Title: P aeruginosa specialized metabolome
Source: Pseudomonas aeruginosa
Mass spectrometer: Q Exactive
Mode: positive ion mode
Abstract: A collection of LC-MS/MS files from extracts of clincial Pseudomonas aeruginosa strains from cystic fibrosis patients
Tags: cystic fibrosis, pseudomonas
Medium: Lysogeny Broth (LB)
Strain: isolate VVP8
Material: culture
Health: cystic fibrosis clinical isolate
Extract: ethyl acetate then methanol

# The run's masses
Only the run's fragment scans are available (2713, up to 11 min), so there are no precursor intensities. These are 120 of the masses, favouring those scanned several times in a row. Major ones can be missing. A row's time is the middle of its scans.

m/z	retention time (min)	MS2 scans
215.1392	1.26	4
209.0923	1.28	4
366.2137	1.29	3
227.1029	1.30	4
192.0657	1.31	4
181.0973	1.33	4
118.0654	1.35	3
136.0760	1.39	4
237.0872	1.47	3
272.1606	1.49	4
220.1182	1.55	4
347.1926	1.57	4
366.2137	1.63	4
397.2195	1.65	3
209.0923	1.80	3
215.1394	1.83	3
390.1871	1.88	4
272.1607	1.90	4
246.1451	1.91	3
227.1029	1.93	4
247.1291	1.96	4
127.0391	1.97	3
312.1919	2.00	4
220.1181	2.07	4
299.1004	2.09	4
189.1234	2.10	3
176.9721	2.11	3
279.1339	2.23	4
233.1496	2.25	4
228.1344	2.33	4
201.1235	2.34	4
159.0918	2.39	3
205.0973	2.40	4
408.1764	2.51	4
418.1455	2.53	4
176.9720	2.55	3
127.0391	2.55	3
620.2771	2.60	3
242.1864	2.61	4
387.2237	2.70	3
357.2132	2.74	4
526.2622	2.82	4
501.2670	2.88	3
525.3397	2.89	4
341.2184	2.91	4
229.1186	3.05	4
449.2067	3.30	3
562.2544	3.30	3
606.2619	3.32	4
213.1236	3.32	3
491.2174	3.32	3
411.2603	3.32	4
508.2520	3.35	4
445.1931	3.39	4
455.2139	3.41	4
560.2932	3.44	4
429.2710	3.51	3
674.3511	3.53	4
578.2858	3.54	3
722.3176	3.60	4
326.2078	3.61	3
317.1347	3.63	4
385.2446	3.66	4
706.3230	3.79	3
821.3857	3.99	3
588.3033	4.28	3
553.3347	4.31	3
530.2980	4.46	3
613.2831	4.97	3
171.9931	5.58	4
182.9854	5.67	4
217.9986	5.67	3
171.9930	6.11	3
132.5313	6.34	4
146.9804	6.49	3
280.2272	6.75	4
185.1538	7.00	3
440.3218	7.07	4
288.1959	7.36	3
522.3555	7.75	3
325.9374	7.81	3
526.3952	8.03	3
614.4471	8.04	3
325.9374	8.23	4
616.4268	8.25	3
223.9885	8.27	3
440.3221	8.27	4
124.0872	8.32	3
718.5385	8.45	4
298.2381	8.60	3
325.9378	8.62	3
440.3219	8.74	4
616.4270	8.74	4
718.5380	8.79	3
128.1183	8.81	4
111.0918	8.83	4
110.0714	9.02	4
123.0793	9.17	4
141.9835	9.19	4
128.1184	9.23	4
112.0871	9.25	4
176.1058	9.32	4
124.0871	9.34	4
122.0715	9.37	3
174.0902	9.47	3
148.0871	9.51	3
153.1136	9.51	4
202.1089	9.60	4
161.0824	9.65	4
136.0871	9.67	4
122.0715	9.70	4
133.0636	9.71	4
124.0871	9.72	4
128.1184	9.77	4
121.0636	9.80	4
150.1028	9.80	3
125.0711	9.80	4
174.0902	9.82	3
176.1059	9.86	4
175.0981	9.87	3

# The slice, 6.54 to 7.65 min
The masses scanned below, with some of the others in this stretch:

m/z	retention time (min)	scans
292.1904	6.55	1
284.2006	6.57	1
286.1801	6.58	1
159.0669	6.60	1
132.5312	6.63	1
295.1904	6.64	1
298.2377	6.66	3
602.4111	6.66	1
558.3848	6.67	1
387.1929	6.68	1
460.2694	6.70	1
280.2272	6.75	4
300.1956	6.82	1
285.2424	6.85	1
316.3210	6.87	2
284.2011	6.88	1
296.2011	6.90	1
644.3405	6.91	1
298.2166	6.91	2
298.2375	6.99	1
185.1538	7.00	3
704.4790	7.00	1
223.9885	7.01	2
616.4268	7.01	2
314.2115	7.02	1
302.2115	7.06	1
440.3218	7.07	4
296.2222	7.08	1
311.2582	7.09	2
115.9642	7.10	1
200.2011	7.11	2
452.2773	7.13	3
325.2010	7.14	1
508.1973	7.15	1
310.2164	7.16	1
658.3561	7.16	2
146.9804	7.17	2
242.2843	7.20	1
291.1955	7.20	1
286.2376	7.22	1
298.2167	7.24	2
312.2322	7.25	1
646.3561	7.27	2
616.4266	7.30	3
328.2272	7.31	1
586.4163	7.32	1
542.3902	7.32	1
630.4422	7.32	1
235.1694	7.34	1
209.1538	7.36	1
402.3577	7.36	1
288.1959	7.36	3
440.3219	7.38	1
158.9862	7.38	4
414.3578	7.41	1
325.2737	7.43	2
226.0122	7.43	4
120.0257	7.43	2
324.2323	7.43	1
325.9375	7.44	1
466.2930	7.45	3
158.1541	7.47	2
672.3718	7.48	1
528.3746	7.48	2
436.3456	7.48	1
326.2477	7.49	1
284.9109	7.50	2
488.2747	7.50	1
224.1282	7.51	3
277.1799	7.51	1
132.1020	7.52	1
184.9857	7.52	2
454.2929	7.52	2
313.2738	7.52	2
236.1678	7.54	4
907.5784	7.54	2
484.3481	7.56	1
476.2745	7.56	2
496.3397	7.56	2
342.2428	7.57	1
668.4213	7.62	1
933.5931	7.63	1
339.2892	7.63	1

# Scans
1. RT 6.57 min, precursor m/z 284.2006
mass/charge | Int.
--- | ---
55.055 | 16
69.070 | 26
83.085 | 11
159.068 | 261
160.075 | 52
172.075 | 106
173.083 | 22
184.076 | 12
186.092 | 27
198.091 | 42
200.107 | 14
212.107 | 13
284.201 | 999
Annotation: Likely formula C19H25NO ([M+H]+, ion C19H26NO+).
Peak formulas, by exact mass: m/z 284.201 C19H26NO+ (precursor) | m/z 212.107 C14H14NO+ | m/z 200.107 C13H14NO+ | m/z 198.091 C13H12NO+ | m/z 186.092 C12H12NO+ | m/z 184.076 C12H10NO+ | m/z 172.075 C11H10NO+ | m/z 160.075 C10H10NO+ | m/z 159.068 C10H9NO+• | m/z 83.085 C6H11+ | m/z 69.070 C5H9+ | m/z 55.055 C4H7+
Structure candidates for C19H25NO [M+H]+, most likely first: CCCCCCCC=CCc1cc(=O)c2ccccc2[nH]1 (in silico) 0.10 | not listed 0.90

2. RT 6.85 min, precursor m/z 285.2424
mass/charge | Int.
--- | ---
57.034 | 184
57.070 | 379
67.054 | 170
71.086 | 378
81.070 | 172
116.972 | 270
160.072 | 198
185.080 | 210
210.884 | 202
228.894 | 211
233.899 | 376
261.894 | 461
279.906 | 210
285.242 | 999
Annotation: Composition C17H33O3+; not identified further.

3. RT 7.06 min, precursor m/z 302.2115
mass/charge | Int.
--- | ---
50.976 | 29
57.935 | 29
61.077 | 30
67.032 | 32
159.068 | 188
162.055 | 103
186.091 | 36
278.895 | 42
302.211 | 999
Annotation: Tentative composition C19H28NO2+.
Peak formulas, by exact mass: m/z 302.211 C19H28NO2+ (precursor) | m/z 186.091 C12H12NO+ | m/z 162.055 C9H8NO2+ | m/z 159.068 C10H9NO+•

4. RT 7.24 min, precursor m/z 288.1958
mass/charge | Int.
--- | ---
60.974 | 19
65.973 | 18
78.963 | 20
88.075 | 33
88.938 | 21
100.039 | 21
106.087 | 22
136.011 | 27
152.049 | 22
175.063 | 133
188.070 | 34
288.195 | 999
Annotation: Tentative composition C18H26NO2+.
Peak formulas, by exact mass: m/z 288.195 C18H26NO2+ (precursor) | m/z 188.070 C11H10NO2+ | m/z 175.063 C10H9NO2+• | m/z 152.049 C11H6N+ | m/z 106.087 C4H12NO2+ | m/z 100.039 C4H6NO2+ | m/z 88.075 C4H10NO+

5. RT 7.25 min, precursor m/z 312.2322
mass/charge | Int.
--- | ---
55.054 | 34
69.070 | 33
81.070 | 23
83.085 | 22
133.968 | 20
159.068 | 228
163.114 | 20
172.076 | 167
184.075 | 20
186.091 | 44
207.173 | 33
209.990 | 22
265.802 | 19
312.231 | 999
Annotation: Likely formula C21H29NO ([M+H]+, ion C21H30NO+).
Peak formulas, by exact mass: m/z 312.231 C21H30NO+ (precursor) | m/z 186.091 C12H12NO+ | m/z 184.075 C12H10NO+ | m/z 172.076 C11H10NO+ | m/z 159.068 C10H9NO+• | m/z 83.085 C6H11+ | m/z 81.070 C6H9+ | m/z 69.070 C5H9+ | m/z 55.054 C4H7+
Structure candidates for C21H29NO [M+H]+, most likely first: 2-(3'-(2'-hexylcyclopropyl)propyl)-4-hydroxyquinoline, CCCCCCC1CC1CCCc1cc(=O)c2ccccc2[nH]1 0.08 | CCCCCCCCCC=CCc1cc(=O)c2ccccc2[nH]1 (in silico) 0.07 | not listed 0.85

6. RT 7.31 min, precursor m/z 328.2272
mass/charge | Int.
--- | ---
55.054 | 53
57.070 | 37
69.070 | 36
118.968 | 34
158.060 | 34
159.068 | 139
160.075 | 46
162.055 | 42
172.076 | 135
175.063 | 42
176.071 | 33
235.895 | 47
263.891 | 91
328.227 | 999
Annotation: Tentative composition C21H30NO2+.
Peak formulas, by exact mass: m/z 328.227 C21H30NO2+ (precursor) | m/z 176.071 C10H10NO2+ | m/z 175.063 C10H9NO2+• | m/z 172.076 C11H10NO+ | m/z 162.055 C9H8NO2+ | m/z 160.075 C10H10NO+ | m/z 159.068 C10H9NO+• | m/z 158.060 C10H8NO+ | m/z 69.070 C5H9+ | m/z 57.070 C4H9+ | m/z 55.054 C4H7+
Structure candidates for C21H29NO2 [M+H]+, most likely first: CCCCCCCCCCC=Cc1cc(=O)c2ccccc2n1O (in silico) 0.11 | 1-hydroxy-3-methyl-2-[(E)-undec-2-enyl]quinolin-4-one, CCCCCCCCC=CCc1c(C)c(=O)c2ccccc2n1O 0.04 | not listed 0.85

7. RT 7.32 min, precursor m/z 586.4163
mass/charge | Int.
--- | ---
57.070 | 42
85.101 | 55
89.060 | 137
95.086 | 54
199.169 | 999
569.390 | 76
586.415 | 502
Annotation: [M+NH4]+ of C28H56O11, probably CCCCCCCCCC(=O)OCCOCCOCCOCCOCCOCCOCCOCCOCCO. Class: Fatty Acyls.
Peak formulas, by exact mass: m/z 586.415 C28H60NO11+ (precursor) | m/z 569.390 C28H57O11+ | m/z 199.169 C12H23O2+ from *CCOC(=O)CCCCCCCCC | m/z 95.086 C7H11+ | m/z 89.060 C4H9O2+ from *CCOCCO | m/z 85.101 C6H13+ from *CCCCCC | m/z 57.070 C4H9+ from *CCCC
Structure candidates for C28H56O11 [M+NH4]+, most likely first: CCCCCCCCCC(=O)OCCOCCOCCOCCOCCOCCOCCOCCOCCO 0.71 | not listed 0.29

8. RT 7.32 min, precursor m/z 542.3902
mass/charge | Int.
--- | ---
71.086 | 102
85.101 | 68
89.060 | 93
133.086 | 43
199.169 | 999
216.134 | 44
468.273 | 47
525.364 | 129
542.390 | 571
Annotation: [M+NH4]+ of C26H52O10, probably CCCCCCCCCC(=O)OCCOCCOCCOCCOCCOCCOCCOCCO.
Peak formulas, by exact mass: m/z 542.390 C26H56NO10+ (precursor) | m/z 525.364 C26H53O10+ | m/z 199.169 C12H23O2+ from *CCOC(=O)CCCCCCCCC | m/z 133.086 C6H13O3+ from *CCOCCOCCO | m/z 89.060 C4H9O2+ from *CCOCCO | m/z 85.101 C6H13+ from *CCCCCC | m/z 71.086 C5H11+ from *CCCCC
Structure candidates for C26H52O10 [M+NH4]+, most likely first: CCCCCCCCCC(=O)OCCOCCOCCOCCOCCOCCOCCOCCO 0.71 | not listed 0.29

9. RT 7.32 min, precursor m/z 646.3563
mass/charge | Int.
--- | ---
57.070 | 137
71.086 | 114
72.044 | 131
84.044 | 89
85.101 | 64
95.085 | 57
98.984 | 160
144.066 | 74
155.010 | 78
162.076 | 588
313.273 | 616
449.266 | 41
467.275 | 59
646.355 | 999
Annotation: Low-mass fragments fit 162.076 C6H12NO4+, 144.066 C6H10NO3+, 95.085 C7H11+, 85.101 C6H13+, 84.044 C4H6NO+, 72.044 C3H6NO+, 71.086 C5H11+, 57.070 C4H9+. Formula candidates: C28H57NO13P+ 0.32; C33H53NNaO10+ 0.12. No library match.

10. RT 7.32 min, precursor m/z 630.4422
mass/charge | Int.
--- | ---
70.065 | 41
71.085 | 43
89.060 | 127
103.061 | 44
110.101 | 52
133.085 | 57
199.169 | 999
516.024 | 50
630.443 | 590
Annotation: [M+NH4]+ of C30H60O12, probably CCCCCCCCCC(=O)OCCOCCOCCOCCOCCOCCOCCOCCOCCOCCO.
Peak formulas, by exact mass: m/z 630.443 C30H64NO12+ (precursor) | m/z 199.169 C12H23O2+ from *CCOC(=O)CCCCCCCCC | m/z 133.085 C6H13O3+ from *CCOCCOCCO | m/z 89.060 C4H9O2+ from *CCOCCO | m/z 71.085 C5H11+ from *CCCCC
Structure candidates for C30H60O12 [M+NH4]+, most likely first: CCCCCCCCCC(=O)OCCOCCOCCOCCOCCOCCOCCOCCOCCOCCO 0.72 | not listed 0.28

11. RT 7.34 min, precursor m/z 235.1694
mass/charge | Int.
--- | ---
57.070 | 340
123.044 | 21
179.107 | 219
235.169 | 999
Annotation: [M+H]+ of C15H22O2, probably 3,5-Ditert-butyl-4-hydroxybenzaldehyde, CC(C)(C)c1cc(C=O)cc(C(C)(C)C)c1O.
Peak formulas, by exact mass: m/z 235.169 C15H23O2+ (precursor) | m/z 179.107 C11H15O2+ from *c1cc(C=O)cc(C(C)(C)C)c1O | m/z 123.044 C7H7O2+ | m/z 57.070 C4H9+ from *C(C)(C)C
Structure candidates for C15H22O2 [M+H]+, most likely first: 3,5-Ditert-butyl-4-hydroxybenzaldehyde, CC(C)(C)c1cc(C=O)cc(C(C)(C)C)c1O 0.88 | 3,5-Di-tert-butylsalicylaldehyde, CC(C)(C)c1cc(C=O)c(O)c(C(C)(C)C)c1 0.06 | not listed 0.06

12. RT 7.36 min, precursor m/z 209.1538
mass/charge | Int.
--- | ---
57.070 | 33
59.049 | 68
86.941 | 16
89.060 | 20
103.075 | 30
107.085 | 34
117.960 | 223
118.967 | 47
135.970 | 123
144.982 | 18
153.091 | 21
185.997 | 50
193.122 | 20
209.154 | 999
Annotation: Tentative composition C13H21O2+.

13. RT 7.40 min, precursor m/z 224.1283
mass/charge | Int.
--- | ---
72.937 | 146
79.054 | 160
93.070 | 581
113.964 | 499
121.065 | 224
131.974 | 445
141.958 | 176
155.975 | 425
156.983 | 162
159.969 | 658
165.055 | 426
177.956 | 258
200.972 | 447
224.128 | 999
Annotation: Tentative composition C12H18NO3+. Much of the strong signal is not assigned to this ion.

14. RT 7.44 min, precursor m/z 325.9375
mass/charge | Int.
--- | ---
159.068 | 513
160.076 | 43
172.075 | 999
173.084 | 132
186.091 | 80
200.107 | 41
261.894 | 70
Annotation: Likely inorganic or metal-containing ion. A better scan would help confirm this.

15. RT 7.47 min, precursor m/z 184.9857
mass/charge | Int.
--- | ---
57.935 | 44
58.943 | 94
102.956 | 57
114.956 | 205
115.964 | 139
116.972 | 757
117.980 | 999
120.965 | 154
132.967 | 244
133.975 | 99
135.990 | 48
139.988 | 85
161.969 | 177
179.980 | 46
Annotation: Likely inorganic or metal-containing ion.

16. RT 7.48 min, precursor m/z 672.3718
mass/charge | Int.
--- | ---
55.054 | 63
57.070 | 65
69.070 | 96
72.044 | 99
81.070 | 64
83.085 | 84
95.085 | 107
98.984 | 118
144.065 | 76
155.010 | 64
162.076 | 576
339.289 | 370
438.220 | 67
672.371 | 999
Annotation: Low-mass fragments fit 162.076 C6H12NO4+, 144.065 C6H10NO3+, 95.085 C7H11+, 83.085 C6H11+, 81.070 C6H9+, 72.044 C3H6NO+, 69.070 C5H9+, 57.070 C4H9+, 55.054 C4H7+. Formula: undetermined. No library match.

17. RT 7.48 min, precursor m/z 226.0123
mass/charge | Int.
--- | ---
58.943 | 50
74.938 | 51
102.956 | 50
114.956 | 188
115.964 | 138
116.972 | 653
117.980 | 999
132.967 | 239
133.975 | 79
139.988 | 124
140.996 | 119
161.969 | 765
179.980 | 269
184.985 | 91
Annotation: Likely inorganic or metal-containing ion.

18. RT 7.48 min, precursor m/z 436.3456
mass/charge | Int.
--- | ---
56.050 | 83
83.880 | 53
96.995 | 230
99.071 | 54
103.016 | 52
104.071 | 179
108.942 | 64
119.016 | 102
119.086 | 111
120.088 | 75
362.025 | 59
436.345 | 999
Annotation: Low-mass fragments fit 119.086 C9H11+, 104.071 C4H10NO2+, 56.050 C3H6N+. Formula candidates: C23H50NO4S+ 0.18. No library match.

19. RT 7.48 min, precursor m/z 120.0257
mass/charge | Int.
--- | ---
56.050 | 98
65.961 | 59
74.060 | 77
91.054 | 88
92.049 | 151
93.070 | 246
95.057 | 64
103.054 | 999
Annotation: Formula: undetermined. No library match.

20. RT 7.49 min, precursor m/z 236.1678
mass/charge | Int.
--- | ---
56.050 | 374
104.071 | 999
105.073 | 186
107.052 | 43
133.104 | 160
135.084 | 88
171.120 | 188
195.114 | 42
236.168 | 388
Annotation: Formula candidates: C11H26NO2S+ 0.77. The first would be C11H25NO2S as [M+H]+. If C11H26NO2S+: fragment formulas: 171.120 C10H19S+, 135.084 C6H15OS+, 133.104 C7H17S+, 107.052 C4H11OS+, 104.071 C4H10NO2+, 56.050 C3H6N+. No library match.

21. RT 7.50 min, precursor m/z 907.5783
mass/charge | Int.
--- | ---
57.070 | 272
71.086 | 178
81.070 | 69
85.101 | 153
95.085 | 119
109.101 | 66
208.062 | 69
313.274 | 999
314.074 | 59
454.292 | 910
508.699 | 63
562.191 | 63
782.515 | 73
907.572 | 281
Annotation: A weak lead: LPE 16:0, C21H44NO7P, [2M+H]+. Another ion of the same compound would help confirm this.
Peak formulas, by exact mass: m/z 907.572 C42H89N2O14P2+ (precursor) | m/z 454.292 C21H45NO7P+ | m/z 313.274 C19H37O3+ | m/z 109.101 C8H13+ | m/z 95.085 C7H11+ | m/z 85.101 C6H13+ | m/z 81.070 C6H9+ | m/z 71.086 C5H11+ | m/z 57.070 C4H9+

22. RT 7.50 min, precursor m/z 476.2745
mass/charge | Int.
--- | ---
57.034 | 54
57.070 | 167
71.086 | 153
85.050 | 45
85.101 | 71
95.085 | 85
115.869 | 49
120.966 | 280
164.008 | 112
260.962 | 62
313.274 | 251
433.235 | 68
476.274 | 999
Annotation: Comes out with scan 21, and together they fit one molecule, C21H44NO7P, as [2M+H]+ there and [M+Na]+ here. So this ion is probably C21H44NNaO7P+.
Peak formulas, by exact mass: m/z 476.274 C21H44NNaO7P+ (precursor) | m/z 313.274 C19H37O3+ | m/z 164.008 C2H8NNaO4P+ | m/z 95.085 C7H11+ | m/z 85.101 C6H13+ | m/z 71.086 C5H11+ | m/z 57.070 C4H9+ | m/z 57.034 C3H5O+

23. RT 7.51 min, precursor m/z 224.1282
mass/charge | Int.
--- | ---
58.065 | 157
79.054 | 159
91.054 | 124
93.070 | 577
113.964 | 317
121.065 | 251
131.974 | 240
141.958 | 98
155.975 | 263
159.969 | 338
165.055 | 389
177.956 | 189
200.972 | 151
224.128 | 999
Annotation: Composition C12H18NO3+; not identified further.

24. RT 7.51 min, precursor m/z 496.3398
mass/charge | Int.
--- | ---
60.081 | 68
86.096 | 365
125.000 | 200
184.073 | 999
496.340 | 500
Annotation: lysophosphatidylcholine; LPC 16:0; C24H50NO7P; [M+H]+.
Peak formulas, by exact mass: m/z 496.340 C24H51NO7P+ (precursor) | m/z 184.073 C5H15NO4P+ | m/z 125.000 C2H6O4P+ | m/z 86.096 C5H12N+ | m/z 60.081 C3H10N+

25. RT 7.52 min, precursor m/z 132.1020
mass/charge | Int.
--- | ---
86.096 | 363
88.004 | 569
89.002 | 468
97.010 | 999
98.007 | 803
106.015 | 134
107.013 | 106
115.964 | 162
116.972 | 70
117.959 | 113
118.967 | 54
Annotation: Composition C6H14NO2+; not identified further. Much of the strong signal is not assigned to this ion.

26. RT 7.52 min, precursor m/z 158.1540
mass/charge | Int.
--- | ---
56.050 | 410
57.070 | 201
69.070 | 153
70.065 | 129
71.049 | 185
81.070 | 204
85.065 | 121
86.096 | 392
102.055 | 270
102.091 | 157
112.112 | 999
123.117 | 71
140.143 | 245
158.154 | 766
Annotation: Likely formula C9H19NO ([M+H]+, ion C9H20NO+).
Peak formulas, by exact mass: m/z 158.154 C9H20NO+ (precursor) | m/z 140.143 C9H18N+ | m/z 123.117 C9H15+ | m/z 112.112 C7H14N+ | m/z 102.091 C5H12NO+ | m/z 86.096 C5H12N+ | m/z 85.065 C5H9O+ | m/z 81.070 C6H9+ | m/z 71.049 C4H7O+ | m/z 70.065 C4H8N+ | m/z 69.070 C5H9+ | m/z 57.070 C4H9+ | m/z 56.050 C3H6N+

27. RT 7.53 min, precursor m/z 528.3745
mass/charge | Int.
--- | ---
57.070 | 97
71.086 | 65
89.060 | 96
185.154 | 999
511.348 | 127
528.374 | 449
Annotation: Tentatively CCCCCCCCC(=O)OCCOCCOCCOCCOCCOCCOCCOCCO (C25H50O10, [M+NH4]+).
Peak formulas, by exact mass: m/z 528.374 C25H54NO10+ (precursor) | m/z 511.348 C25H51O10+ | m/z 185.154 C11H21O2+ | m/z 89.060 C4H9O2+ | m/z 71.086 C5H11+ | m/z 57.070 C4H9+
Structure candidates for C25H50O10 [M+NH4]+, most likely first: CCCCCCCCC(=O)OCCOCCOCCOCCOCCOCCOCCOCCO 0.66 | not listed 0.34

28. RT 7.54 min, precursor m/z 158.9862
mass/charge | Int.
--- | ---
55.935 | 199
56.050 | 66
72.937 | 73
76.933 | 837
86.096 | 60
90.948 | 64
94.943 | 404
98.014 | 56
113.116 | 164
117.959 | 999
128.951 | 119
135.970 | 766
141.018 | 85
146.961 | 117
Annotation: Likely inorganic or metal-containing ion.

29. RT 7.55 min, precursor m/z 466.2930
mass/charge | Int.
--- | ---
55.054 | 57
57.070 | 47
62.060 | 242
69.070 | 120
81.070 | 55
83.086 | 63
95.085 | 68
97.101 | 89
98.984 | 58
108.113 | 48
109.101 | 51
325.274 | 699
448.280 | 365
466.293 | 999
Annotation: Lipid: LPE 17:1 (C22H44NO7P, [M+H]+).
Peak formulas, by exact mass: m/z 466.293 C22H45NO7P+ (precursor) | m/z 448.280 C22H43NO6P+ | m/z 325.274 C20H37O3+ | m/z 109.101 C8H13+ | m/z 98.984 H4O4P+ | m/z 97.101 C7H13+ | m/z 95.085 C7H11+ | m/z 83.086 C6H11+ | m/z 81.070 C6H9+ | m/z 69.070 C5H9+ | m/z 62.060 C2H8NO+ | m/z 57.070 C4H9+ | m/z 55.054 C4H7+

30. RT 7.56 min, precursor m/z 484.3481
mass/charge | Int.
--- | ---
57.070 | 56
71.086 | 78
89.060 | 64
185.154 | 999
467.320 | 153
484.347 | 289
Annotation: [M+NH4]+ of C23H46O9, probably CCCCCCCCC(=O)OCCOCCOCCOCCOCCOCCOCCO.
Peak formulas, by exact mass: m/z 484.347 C23H50NO9+ (precursor) | m/z 467.320 C23H47O9+ | m/z 185.154 C11H21O2+ from *CCOC(=O)CCCCCCCC | m/z 89.060 C4H9O2+ from *CCOCCO | m/z 71.086 C5H11+ from *CCCCC | m/z 57.070 C4H9+ from *CCCC
Structure candidates for C23H46O9 [M+NH4]+, most likely first: CCCCCCCCC(=O)OCCOCCOCCOCCOCCOCCOCCO 0.72 | not listed 0.28

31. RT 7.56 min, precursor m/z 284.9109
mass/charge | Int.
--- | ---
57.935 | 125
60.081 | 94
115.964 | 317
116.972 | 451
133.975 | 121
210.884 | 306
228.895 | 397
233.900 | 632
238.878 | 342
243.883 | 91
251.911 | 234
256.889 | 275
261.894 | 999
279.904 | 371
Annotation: Likely inorganic or metal-containing ion.

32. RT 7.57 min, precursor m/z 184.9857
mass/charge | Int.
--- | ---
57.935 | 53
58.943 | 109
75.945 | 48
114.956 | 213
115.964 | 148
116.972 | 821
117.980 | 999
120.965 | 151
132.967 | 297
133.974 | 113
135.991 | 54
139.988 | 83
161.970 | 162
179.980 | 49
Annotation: Likely inorganic or metal-containing ion.

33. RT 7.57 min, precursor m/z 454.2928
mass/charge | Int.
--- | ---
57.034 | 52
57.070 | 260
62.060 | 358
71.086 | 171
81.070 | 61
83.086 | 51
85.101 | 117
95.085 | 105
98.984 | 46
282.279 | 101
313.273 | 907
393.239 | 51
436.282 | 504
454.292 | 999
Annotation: Comes out with scan 21, and together they fit one molecule, C21H44NO7P, as [2M+H]+ there and [M+H]+ here. Fragments are those of a lysophosphatidylethanolamine. Mass fits LPE 16:0, C21H44NO7P, as [M+H]+.
Peak formulas, by exact mass: m/z 454.292 C21H45NO7P+ (precursor) | m/z 436.282 C21H43NO6P+ | m/z 393.239 C19H38O6P+ | m/z 313.273 C19H37O3+ | m/z 282.279 C18H36NO+ | m/z 98.984 H4O4P+ | m/z 95.085 C7H11+ | m/z 85.101 C6H13+ | m/z 83.086 C6H11+ | m/z 81.070 C6H9+ | m/z 71.086 C5H11+ | m/z 62.060 C2H8NO+ | m/z 57.070 C4H9+ | m/z 57.034 C3H5O+

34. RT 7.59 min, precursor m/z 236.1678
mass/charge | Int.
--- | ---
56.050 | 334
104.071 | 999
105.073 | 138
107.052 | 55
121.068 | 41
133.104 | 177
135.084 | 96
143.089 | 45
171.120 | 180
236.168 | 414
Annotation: Formula candidates: C11H26NO2S+ 0.67. The first would be C11H25NO2S as [M+H]+. If C11H26NO2S+: peaks explained: 171.120 C10H19S+, 143.089 C8H15S+, 135.084 C6H15OS+, 133.104 C7H17S+, 121.068 C5H13OS+, 107.052 C4H11OS+, 104.071 C4H10NO2+, 56.050 C3H6N+. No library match.

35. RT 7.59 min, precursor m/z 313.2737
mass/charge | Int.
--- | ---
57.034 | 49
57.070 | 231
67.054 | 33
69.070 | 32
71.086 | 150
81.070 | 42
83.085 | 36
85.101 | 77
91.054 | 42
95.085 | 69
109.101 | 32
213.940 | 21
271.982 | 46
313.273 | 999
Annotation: Composition C19H37O3+; not identified further.
Peak formulas, by exact mass: m/z 313.273 C19H37O3+ (precursor) | m/z 109.101 C8H13+ | m/z 95.085 C7H11+ | m/z 91.054 C7H7+ | m/z 85.101 C6H13+ | m/z 83.085 C6H11+ | m/z 81.070 C6H9+ | m/z 71.086 C5H11+ | m/z 69.070 C5H9+ | m/z 67.054 C5H7+ | m/z 57.070 C4H9+ | m/z 57.034 C3H5O+

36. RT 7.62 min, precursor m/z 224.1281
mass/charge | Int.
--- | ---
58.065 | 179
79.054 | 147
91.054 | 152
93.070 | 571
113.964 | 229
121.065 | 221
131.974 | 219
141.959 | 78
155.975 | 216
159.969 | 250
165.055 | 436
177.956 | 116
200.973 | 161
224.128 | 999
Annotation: Composition C12H18NO3+; not identified further.
Peak formulas, by exact mass: m/z 224.128 C12H18NO3+ (precursor) | m/z 165.055 C9H9O3+ | m/z 121.065 C8H9O+ | m/z 93.070 C7H9+ | m/z 91.054 C7H7+ | m/z 79.054 C6H7+ | m/z 58.065 C3H8N+

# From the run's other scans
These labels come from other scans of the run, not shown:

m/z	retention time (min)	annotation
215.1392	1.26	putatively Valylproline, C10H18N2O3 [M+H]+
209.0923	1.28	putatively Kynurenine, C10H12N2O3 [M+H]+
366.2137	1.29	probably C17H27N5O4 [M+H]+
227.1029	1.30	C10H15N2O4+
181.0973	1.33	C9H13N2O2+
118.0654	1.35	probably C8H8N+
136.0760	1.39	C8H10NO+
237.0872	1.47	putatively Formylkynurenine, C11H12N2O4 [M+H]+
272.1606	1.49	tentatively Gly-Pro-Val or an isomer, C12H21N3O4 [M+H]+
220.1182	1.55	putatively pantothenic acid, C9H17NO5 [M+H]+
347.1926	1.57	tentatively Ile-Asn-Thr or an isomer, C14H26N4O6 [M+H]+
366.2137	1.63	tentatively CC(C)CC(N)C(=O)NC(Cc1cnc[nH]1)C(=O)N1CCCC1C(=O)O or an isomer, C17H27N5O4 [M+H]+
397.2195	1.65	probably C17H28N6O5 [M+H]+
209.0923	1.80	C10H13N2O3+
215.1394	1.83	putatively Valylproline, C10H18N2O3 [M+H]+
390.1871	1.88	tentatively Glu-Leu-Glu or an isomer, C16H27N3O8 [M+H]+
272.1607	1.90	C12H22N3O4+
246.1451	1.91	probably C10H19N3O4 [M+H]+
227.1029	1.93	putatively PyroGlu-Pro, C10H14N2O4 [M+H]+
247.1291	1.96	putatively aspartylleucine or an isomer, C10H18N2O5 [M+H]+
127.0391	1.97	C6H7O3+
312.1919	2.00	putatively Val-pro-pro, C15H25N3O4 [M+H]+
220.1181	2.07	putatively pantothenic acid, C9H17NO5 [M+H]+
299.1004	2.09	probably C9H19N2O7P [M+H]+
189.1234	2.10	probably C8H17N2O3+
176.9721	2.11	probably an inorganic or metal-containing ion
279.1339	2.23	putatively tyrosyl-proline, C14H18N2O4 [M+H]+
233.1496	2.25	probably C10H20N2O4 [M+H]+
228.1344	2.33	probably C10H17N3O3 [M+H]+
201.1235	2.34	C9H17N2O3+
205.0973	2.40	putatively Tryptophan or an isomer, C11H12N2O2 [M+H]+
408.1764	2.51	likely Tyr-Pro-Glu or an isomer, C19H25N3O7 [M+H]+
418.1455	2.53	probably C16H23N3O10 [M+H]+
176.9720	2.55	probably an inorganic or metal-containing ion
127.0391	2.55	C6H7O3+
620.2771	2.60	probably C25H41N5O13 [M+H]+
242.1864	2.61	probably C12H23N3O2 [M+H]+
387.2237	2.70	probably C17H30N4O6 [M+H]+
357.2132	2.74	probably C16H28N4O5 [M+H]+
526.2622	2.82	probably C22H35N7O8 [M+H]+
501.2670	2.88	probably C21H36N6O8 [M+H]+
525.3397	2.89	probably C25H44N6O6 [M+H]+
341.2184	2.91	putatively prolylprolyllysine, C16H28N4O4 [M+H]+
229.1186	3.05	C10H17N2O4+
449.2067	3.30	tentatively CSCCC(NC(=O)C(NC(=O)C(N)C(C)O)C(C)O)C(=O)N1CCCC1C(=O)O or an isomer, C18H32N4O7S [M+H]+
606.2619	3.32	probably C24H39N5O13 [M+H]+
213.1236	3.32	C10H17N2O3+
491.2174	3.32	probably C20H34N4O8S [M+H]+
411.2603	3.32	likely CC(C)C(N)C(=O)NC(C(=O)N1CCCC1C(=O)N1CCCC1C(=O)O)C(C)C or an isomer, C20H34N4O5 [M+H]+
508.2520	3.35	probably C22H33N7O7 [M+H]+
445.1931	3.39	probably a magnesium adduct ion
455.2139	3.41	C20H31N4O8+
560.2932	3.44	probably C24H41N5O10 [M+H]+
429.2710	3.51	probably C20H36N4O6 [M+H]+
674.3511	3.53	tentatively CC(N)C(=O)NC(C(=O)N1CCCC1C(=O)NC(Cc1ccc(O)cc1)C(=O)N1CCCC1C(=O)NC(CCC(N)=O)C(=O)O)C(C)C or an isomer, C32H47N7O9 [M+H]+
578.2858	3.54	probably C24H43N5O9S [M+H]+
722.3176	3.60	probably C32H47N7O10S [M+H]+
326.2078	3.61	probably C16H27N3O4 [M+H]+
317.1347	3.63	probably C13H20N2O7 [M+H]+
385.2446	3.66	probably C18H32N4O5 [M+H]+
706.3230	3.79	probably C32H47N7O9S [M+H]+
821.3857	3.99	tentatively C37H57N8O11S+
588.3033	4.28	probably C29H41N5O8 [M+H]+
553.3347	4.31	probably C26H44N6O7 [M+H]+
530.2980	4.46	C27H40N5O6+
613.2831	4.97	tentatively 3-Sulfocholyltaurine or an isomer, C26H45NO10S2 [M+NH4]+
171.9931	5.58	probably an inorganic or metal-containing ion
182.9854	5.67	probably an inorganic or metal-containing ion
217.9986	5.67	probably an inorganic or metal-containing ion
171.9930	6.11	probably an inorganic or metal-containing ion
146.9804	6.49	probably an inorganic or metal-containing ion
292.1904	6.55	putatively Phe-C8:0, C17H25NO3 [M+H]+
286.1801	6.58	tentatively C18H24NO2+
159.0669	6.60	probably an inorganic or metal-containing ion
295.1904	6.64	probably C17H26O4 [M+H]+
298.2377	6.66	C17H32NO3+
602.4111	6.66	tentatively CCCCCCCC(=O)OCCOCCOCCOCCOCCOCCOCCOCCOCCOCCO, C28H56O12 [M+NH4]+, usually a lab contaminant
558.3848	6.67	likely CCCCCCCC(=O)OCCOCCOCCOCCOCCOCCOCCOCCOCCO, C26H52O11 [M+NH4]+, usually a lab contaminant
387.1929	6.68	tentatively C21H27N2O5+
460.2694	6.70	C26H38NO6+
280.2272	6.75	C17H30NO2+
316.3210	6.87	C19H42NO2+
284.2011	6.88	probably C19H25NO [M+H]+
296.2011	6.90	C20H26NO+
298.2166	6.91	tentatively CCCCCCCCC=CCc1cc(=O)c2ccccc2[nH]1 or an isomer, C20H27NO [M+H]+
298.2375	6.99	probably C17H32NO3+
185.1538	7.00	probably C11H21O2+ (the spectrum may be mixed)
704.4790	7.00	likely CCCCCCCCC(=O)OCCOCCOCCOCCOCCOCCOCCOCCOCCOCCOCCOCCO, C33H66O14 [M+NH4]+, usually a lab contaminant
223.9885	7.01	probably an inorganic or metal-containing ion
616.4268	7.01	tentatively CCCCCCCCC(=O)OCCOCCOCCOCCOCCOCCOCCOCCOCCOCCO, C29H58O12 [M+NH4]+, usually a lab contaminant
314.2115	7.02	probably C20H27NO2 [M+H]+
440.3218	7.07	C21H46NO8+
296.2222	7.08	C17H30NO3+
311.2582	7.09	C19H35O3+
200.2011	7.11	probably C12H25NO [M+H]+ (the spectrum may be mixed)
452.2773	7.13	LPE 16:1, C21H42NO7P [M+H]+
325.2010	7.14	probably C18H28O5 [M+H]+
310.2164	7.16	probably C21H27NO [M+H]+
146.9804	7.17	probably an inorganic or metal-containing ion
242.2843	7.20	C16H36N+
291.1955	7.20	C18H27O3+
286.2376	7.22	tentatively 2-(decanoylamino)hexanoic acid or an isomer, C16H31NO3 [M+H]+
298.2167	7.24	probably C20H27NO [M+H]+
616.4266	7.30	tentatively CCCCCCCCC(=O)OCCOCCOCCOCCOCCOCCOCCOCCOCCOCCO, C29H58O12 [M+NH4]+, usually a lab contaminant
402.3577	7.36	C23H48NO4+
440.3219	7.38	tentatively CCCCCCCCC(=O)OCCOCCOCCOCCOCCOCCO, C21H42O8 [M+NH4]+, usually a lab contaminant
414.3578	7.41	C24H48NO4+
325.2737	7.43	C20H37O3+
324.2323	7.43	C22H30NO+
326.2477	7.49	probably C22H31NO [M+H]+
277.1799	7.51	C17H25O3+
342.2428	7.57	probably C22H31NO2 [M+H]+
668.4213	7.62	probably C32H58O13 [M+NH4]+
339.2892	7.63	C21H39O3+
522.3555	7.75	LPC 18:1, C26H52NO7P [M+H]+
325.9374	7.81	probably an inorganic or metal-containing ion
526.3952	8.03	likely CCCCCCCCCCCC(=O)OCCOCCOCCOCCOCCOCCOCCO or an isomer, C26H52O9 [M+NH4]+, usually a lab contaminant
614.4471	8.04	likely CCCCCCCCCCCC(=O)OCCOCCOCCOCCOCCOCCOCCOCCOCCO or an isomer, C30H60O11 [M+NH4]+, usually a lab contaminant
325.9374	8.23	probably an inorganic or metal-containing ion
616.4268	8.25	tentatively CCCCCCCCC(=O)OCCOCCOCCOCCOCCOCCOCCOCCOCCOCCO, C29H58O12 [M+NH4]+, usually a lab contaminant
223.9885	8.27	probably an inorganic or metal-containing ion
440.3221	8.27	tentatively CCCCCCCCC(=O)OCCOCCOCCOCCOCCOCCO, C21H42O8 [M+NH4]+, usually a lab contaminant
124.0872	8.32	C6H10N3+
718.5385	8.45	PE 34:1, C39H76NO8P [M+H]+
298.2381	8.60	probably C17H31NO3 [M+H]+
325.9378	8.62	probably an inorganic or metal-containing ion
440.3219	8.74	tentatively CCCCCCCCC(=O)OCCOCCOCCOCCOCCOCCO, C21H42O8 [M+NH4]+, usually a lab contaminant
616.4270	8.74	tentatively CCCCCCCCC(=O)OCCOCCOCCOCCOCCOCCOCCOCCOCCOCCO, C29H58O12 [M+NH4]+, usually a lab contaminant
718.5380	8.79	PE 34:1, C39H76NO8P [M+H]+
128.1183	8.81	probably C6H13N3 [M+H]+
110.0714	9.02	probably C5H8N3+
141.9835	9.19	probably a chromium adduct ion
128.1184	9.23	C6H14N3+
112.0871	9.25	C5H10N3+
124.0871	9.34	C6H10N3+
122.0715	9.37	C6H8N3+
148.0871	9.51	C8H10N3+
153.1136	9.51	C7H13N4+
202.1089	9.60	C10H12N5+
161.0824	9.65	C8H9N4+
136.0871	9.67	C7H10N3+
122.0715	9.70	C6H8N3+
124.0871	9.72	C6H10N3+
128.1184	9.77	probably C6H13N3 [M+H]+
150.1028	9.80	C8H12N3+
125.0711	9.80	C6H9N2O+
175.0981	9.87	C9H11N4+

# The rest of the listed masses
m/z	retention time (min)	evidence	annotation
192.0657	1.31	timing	probably [M+H-NH3]+ of the molecule that gives 209.0923 (putatively Kynurenine)
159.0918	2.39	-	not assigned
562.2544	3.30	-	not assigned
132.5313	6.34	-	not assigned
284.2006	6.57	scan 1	probably C19H25NO [M+H]+
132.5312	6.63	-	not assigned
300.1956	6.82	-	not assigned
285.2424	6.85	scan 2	probably C17H33O3+
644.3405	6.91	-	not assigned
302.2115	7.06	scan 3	tentatively C19H28NO2+
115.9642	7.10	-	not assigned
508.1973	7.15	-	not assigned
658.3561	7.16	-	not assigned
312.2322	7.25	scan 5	probably C21H29NO [M+H]+
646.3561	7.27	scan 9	not assigned
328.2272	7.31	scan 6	tentatively C21H30NO2+
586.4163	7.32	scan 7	likely CCCCCCCCCC(=O)OCCOCCOCCOCCOCCOCCOCCOCCOCCO, C28H56O11 [M+NH4]+, usually a lab contaminant
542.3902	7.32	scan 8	likely CCCCCCCCCC(=O)OCCOCCOCCOCCOCCOCCOCCOCCO, C26H52O10 [M+NH4]+, usually a lab contaminant
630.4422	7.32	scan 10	likely CCCCCCCCCC(=O)OCCOCCOCCOCCOCCOCCOCCOCCOCCOCCO, C30H60O12 [M+NH4]+, usually a lab contaminant
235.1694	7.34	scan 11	likely 3,5-Ditert-butyl-4-hydroxybenzaldehyde, C15H22O2 [M+H]+, usually a lab contaminant
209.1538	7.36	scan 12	tentatively C13H21O2+
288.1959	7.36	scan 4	tentatively C18H26NO2+
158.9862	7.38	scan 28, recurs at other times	probably an inorganic or metal-containing ion (perhaps background, or a peak's tail)
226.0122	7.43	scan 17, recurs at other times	probably an inorganic or metal-containing ion (perhaps background, or a peak's tail)
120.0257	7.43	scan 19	not assigned
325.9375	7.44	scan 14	probably an inorganic or metal-containing ion
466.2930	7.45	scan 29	LPE 17:1, C22H44NO7P [M+H]+
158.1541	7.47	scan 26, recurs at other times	probably C9H19NO [M+H]+ (perhaps background, or a peak's tail)
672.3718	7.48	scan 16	not assigned
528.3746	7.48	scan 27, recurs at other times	tentatively CCCCCCCCC(=O)OCCOCCOCCOCCOCCOCCOCCOCCO, C25H50O10 [M+NH4]+, usually a lab contaminant (perhaps background, or a peak's tail)
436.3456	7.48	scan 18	not assigned
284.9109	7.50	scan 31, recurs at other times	probably an inorganic or metal-containing ion (perhaps background, or a peak's tail)
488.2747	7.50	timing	probably [M+Na]+ of the molecule that gives 466.2930 (LPE 17:1)
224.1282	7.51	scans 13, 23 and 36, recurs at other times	tentatively C12H18NO3+ (the spectrum may be mixed) (perhaps background, or a peak's tail)
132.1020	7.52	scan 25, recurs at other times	probably C6H14NO2+ (the spectrum may be mixed) (perhaps background, or a peak's tail)
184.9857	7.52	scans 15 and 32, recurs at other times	probably an inorganic or metal-containing ion (perhaps background, or a peak's tail)
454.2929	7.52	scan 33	LPE 16:0, C21H44NO7P [M+H]+
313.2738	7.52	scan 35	C19H37O3+
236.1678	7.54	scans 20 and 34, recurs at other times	not assigned (perhaps background, or a peak's tail)
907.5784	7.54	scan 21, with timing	probably [2M+H]+ of the molecule that gives 454.2929 (LPE 16:0)
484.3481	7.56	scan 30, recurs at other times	likely CCCCCCCCC(=O)OCCOCCOCCOCCOCCOCCOCCO, C23H46O9 [M+NH4]+, usually a lab contaminant (perhaps background, or a peak's tail)
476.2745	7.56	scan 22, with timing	probably [M+Na]+ of the molecule that gives 454.2929 (LPE 16:0)
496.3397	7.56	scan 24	LPC 16:0, C24H50NO7P [M+H]+
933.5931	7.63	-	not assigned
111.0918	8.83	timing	probably [M+H-NH3]+ of the molecule that gives 128.1183 (C6H13N3)
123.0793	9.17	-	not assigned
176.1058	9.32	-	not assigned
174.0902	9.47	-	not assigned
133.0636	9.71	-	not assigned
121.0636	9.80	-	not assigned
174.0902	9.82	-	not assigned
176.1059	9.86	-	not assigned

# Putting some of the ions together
- At 1.28 min, 2 masses probably come from one molecule, putatively Kynurenine (C10H12N2O3): 209.0923 [M+H]+ and 192.0657 [M+H-NH3]+.
- At 7.45 min, 2 masses probably come from one molecule, LPE 17:1 (C22H44NO7P): 466.2930 [M+H]+ and 488.2747 [M+Na]+.
- At 7.52 min, 3 masses probably come from one molecule, LPE 16:0 (C21H44NO7P): 454.2929 [M+H]+, 476.2745 [M+Na]+ and 907.5784 [2M+H]+.
- At 8.81 min, 2 masses probably come from one molecule, C6H13N3: 128.1183 [M+H]+ and 111.0918 [M+H-NH3]+.